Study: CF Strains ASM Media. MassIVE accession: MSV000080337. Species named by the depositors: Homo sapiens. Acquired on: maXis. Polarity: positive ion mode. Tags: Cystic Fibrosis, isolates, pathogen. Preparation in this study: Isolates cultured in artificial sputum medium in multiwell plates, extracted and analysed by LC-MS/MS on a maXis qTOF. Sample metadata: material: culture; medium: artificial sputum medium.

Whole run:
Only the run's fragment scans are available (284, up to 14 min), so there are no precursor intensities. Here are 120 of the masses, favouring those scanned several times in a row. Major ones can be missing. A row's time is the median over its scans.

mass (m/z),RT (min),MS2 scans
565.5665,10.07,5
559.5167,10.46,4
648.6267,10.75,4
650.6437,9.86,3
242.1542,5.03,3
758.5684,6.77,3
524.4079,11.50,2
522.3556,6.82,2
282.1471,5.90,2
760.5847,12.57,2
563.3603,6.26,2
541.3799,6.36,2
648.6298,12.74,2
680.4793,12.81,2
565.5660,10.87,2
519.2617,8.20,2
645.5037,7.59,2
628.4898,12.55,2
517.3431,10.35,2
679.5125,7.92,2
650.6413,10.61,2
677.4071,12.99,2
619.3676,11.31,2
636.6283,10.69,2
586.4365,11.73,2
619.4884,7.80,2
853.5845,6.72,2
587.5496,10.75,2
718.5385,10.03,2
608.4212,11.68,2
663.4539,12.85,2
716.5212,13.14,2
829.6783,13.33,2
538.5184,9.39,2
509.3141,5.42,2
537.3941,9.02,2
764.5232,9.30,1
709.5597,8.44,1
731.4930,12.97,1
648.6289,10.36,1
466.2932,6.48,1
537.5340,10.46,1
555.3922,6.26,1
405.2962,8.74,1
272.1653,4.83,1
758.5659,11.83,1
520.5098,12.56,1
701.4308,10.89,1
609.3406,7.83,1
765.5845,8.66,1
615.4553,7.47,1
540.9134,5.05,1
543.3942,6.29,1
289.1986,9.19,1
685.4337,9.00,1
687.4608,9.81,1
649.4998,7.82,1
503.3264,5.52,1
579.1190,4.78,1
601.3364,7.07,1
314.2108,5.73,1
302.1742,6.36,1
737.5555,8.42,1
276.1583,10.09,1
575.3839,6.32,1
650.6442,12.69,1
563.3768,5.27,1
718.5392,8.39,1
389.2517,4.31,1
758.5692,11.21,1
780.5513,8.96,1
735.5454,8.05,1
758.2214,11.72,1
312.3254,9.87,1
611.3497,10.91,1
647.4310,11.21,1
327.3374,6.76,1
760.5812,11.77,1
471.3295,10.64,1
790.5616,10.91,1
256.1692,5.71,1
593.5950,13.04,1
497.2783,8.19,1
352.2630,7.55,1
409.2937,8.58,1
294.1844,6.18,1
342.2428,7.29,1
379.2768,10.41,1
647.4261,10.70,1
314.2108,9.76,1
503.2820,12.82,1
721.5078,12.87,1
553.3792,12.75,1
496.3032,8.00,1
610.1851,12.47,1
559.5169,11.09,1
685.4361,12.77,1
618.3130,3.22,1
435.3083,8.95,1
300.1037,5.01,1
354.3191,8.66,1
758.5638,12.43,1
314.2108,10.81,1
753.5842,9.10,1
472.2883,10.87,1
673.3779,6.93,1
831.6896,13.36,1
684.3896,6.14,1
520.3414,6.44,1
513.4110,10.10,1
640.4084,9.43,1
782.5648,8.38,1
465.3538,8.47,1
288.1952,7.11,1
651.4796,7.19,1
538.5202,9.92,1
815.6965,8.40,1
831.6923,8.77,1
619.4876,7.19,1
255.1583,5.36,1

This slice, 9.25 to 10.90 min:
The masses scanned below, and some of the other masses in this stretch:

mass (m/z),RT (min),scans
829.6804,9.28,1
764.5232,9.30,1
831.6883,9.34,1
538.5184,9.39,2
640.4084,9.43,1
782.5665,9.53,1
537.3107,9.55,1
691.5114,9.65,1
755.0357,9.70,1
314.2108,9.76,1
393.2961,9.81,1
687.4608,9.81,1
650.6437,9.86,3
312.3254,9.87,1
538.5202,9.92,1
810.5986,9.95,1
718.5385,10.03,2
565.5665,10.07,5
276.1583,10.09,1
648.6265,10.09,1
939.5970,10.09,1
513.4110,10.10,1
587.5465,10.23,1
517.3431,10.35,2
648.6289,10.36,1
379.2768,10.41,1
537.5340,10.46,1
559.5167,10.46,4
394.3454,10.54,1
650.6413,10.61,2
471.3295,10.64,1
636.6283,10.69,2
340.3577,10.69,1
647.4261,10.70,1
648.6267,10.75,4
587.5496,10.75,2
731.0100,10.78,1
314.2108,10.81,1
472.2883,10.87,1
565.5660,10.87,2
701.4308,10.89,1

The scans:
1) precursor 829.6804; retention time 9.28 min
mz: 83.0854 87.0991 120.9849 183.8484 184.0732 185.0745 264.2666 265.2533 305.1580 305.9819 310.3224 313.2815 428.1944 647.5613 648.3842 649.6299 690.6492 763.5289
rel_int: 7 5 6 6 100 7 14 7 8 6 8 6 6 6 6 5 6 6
Fragments: 264.2666 C18H34N+, 184.0732 C5H15NO4P+, 83.0854 C6H11+. Best ion formula, uncertain: C47H94N2O7P+. (p = 0.74)

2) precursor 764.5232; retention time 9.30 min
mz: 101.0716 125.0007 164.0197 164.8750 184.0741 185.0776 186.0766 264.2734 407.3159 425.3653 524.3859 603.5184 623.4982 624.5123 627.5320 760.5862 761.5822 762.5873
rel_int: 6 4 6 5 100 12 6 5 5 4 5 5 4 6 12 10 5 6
Fragments: 624.5123 C37H71NO4P+, 184.0741 C5H15NO4P+. Best ion formula, uncertain: C43H75NO8P+. (p = 0.89)

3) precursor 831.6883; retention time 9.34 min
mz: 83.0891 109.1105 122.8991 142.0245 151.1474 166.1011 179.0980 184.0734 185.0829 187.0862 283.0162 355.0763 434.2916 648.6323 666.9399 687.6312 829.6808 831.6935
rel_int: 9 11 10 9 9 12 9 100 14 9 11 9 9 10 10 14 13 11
Best ion formula, uncertain: C47H96N2O7P+.

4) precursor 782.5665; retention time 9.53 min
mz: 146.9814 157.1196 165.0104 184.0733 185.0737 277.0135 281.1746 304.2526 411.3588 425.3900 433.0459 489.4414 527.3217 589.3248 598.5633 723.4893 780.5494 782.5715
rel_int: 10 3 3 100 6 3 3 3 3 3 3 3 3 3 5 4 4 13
Best ion formula, uncertain: C42H82NNaO8P+. (p = 0.66)

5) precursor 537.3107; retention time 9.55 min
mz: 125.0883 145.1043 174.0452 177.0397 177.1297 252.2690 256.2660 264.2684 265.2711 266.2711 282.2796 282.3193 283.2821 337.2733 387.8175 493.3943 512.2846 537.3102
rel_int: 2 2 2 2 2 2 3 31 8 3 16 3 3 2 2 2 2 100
Best ion formula, uncertain: C33H42N2NaO3+. Another ion of the same compound would help confirm this.

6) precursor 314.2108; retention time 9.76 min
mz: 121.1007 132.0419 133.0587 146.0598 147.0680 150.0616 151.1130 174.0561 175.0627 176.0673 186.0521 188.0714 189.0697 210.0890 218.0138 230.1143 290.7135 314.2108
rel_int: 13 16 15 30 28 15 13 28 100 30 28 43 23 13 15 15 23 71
Peaks explained: 188.0714 C11H10NO2+, 146.0598 C9H8NO+. Ion C20H28NO2+, likely [M+H]+ of C20H27NO2; structure open. (p = 0.81) Likely class: Quinolines and derivatives.

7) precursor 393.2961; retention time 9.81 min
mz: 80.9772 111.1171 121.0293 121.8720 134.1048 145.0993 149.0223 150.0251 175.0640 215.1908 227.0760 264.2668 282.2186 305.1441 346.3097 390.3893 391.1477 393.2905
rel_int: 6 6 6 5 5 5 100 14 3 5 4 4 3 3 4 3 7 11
Best ion formula, uncertain: C22H42NaO4+. A better scan would help confirm this.

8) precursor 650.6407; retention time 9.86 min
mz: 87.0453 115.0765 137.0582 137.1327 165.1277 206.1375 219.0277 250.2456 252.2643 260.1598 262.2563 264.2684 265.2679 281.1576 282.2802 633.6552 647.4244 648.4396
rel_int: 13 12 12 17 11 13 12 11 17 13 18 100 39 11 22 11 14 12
A weak lead: Cer 42:1;O2, C42H83NO3, [M+H]+. Much of the strong signal is not assigned to this ion.

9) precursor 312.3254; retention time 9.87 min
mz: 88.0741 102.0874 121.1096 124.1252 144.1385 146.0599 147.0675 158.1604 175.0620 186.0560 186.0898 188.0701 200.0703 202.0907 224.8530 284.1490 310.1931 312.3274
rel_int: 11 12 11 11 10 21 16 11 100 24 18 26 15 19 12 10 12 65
Best ion formula, uncertain: C20H42NO+. A better scan would help confirm this. Much of the strong signal is not assigned to this ion.

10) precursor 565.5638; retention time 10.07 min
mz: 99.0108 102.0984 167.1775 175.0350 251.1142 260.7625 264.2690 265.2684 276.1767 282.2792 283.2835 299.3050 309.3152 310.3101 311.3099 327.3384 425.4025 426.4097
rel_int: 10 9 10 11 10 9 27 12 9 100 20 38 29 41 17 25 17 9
Tentatively N-[2-(hexadecanoylamino)ethyl]octadecanamide, CCCCCCCCCCCCCCCCCC(=O)NCCNC(=O)CCCCCCCCCCCCCCC or a related isomer (C36H72N2O2, [M+H]+). A better scan would help confirm this. (p = 0.69)

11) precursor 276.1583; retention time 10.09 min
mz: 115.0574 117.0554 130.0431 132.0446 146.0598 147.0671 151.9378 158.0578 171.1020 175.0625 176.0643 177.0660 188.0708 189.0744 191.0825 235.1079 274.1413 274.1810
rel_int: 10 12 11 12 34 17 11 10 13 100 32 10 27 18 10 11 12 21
Fragment formulas: 188.0708 C11H10NO2+, 171.1020 C9H15O3+, 146.0598 C9H8NO+, 132.0446 C8H6NO+, 117.0554 C5H9O3+. Best ion formula, uncertain: C16H22NO3+. (p = 0.55)

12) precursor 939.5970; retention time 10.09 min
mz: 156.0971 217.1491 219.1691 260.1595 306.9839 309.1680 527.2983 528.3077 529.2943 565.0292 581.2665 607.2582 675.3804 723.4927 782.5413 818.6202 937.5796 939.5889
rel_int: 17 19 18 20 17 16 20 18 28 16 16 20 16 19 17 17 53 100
Best ion formula, uncertain: C56H84NaO10+. Another ion of the same compound would help confirm this. (p = 0.80)

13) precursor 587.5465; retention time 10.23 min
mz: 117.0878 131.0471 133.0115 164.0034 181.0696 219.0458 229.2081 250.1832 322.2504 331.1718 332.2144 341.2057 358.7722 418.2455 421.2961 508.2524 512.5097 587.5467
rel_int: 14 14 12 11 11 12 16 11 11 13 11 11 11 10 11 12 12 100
Best ion formula, uncertain: C36H72N2NaO2+. Another ion of the same compound would help confirm this. Much of the strong signal is not assigned to this ion.

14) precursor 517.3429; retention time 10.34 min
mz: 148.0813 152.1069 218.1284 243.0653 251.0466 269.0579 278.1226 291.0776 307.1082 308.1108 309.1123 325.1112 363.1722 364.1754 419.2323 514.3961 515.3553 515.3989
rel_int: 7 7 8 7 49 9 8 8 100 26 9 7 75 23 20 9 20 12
Assigned product ions: 363.1722 C20H28O4P+, 307.1082 C16H20O4P+, 251.0466 C12H12O4P+. Ion C31H50O4P+, likely [M+H]+ of C31H49O4P; structure open. (p = 0.87).
Possible structures for C31H49O4P [M+H]+ (probability):
  CC(C)OP(=O)(Oc1ccc(C(C)(C)C)cc1C(C)(C)C)Oc1ccc(C(C)(C)C)cc1C(C)(C)C (in silico) 0.14
  CCCOP(=O)(Oc1ccc(C(C)(C)C)cc1C(C)(C)C)Oc1ccc(C(C)(C)C)cc1C(C)(C)C (in silico) 0.06
  something else 0.80

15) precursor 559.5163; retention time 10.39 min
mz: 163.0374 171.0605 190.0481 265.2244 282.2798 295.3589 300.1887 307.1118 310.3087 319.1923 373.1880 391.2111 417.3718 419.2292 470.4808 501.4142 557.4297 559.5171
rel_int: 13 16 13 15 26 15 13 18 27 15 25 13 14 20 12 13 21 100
Best ion formula, uncertain: C34H68N2NaO2+. Another ion of the same compound would help confirm this.

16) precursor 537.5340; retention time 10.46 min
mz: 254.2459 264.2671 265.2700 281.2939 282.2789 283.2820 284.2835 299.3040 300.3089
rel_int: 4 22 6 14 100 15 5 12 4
Assigned product ions: 282.2789 C18H36NO+, 281.2939 C18H37N2+, 264.2671 C18H34N+. Best ion formula, uncertain: C34H69N2O2+. (p = 0.63).
Possible structures for C34H68N2O2 [M+H]+ (probability):
  N-[2-(hexadecanoylamino)ethyl]hexadecanamide, CCCCCCCCCCCCCCCC(=O)NCCNC(=O)CCCCCCCCCCCCCCC 0.33
  N-(2-aminoethyl)-N-hexadecanoylhexadecanamide, CCCCCCCCCCCCCCCC(=O)N(CCN)C(=O)CCCCCCCCCCCCCCC 0.04
  something else 0.63

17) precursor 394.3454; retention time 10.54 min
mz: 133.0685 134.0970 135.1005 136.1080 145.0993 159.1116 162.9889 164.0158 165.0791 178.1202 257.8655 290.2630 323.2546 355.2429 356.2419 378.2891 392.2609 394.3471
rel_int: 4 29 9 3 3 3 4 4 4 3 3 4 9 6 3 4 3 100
Likely DODPA, CC(C)(C)CC(C)(C)c1ccc(Nc2ccc(C(C)(C)CC(C)(C)C)cc2)cc1 (C28H43N, [M+H]+).

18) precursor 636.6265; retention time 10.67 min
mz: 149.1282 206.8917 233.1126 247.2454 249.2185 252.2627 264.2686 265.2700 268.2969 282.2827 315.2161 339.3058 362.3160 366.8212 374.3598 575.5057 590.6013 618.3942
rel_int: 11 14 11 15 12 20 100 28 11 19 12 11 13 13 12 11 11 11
Fragment formulas: 374.3598 C22H48NO3+, 339.3058 C25H39+, 264.2686 C18H34N+. Probably Cer 41:1;O2, C41H81NO3, as [M+H]+. Much of the strong signal is not assigned to this ion.

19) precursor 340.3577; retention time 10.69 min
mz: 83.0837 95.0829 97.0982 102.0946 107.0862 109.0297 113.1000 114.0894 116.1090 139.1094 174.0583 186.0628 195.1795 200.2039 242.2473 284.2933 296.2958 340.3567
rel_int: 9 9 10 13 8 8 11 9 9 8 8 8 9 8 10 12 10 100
Neutral losses: C4H8 to 284.2933. Best ion formula, uncertain: C22H46NO+. A better scan would help confirm this.

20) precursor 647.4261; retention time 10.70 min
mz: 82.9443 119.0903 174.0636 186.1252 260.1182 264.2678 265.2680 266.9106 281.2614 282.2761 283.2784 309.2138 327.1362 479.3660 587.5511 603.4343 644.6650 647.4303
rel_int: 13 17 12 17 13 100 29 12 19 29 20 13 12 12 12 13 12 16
Neutral losses: CO2 to 603.4343. No confident formula. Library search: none.

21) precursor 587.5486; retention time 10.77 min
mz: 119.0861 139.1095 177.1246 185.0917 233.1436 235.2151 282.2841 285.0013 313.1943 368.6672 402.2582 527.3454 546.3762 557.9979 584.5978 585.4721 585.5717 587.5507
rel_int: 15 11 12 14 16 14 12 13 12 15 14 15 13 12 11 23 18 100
Best ion formula, uncertain: C36H72N2NaO2+. Another ion of the same compound would help confirm this. Much of the strong signal is not assigned to this ion.

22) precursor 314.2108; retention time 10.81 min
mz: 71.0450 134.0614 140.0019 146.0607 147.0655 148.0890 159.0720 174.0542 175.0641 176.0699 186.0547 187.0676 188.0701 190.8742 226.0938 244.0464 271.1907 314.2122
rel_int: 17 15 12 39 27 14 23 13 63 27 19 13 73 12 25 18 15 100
Assigned ions: 188.0701 C11H10NO2+, 186.0547 C11H8NO2+, 146.0607 C9H8NO+. Ion C20H28NO2+, likely [M+H]+ of C20H27NO2; structure open.

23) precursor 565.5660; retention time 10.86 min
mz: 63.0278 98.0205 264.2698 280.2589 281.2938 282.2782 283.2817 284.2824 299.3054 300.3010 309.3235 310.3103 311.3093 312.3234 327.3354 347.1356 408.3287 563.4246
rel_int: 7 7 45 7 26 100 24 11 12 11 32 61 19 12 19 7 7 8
Best ion formula, uncertain: C36H73N2O2+. (p = 0.54).
Possible structures for C36H72N2O2 [M+H]+ (probability):
  N-[2-(hexadecanoylamino)ethyl]octadecanamide, CCCCCCCCCCCCCCCCCC(=O)NCCNC(=O)CCCCCCCCCCCCCCC 0.29
  N-[4-(hexadecanoylamino)butyl]hexadecanamide, CCCCCCCCCCCCCCCC(=O)NCCCCNC(=O)CCCCCCCCCCCCCCC 0.05
  something else 0.66

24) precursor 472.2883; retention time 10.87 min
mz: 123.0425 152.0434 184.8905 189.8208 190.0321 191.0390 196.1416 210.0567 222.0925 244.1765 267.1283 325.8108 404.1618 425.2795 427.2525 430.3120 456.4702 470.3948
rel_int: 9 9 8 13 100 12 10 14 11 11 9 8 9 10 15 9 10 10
Assigned ions: 222.0925 C15H12NO+, 190.0321 C10H8NOS+. Best ion formula, uncertain: C28H42NO3S+. (p = 0.54)

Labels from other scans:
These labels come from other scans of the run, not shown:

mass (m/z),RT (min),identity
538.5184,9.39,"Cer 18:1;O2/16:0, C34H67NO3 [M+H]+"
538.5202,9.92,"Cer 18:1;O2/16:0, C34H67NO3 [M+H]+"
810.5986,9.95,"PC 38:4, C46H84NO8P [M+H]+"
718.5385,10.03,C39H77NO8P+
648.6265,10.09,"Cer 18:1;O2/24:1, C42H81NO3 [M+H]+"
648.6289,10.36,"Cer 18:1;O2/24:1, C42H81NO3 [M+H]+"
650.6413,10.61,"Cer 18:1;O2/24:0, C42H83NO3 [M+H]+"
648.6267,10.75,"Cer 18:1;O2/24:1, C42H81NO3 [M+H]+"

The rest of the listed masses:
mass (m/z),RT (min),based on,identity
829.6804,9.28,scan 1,tentatively C47H94N2O7P+
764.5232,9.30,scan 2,tentatively C43H75NO8P+
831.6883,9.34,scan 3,tentatively C47H96N2O7P+
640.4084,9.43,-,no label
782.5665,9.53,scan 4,tentatively C42H82NNaO8P+
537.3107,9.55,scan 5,tentatively C33H42N2NaO3+
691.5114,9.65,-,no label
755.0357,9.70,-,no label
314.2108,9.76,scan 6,probably C20H27NO2 [M+H]+
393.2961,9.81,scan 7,tentatively C22H42NaO4+
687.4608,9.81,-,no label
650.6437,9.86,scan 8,"tentatively Cer 42:1;O2, C42H83NO3 [M+H]+ (the spectrum may be mixed)"
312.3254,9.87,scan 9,tentatively C20H42NO+ (the spectrum may be mixed)
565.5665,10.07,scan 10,"tentatively N-[2-(hexadecanoylamino)ethyl]octadecanamide or an isomer, C36H72N2O2 [M+H]+, usually a lab contaminant"
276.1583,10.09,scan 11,tentatively C16H22NO3+
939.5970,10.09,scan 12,tentatively C56H84NaO10+
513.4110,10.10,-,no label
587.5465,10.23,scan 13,tentatively C36H72N2NaO2+ (the spectrum may be mixed)
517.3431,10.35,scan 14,probably C31H49O4P [M+H]+
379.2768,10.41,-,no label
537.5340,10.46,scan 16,tentatively C34H69N2O2+
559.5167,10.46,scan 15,tentatively C34H68N2NaO2+
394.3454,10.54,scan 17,"likely DODPA, C28H43N [M+H]+, usually a lab contaminant"
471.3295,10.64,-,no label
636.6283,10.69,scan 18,"likely Cer 41:1;O2, C41H81NO3 [M+H]+ (the spectrum may be mixed)"
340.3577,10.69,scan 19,tentatively C22H46NO+
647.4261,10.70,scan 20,no label
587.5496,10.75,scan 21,tentatively C36H72N2NaO2+ (the spectrum may be mixed)
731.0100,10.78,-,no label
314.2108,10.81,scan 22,probably C20H27NO2 [M+H]+
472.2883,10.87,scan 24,tentatively C28H42NO3S+
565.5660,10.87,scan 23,tentatively C36H73N2O2+
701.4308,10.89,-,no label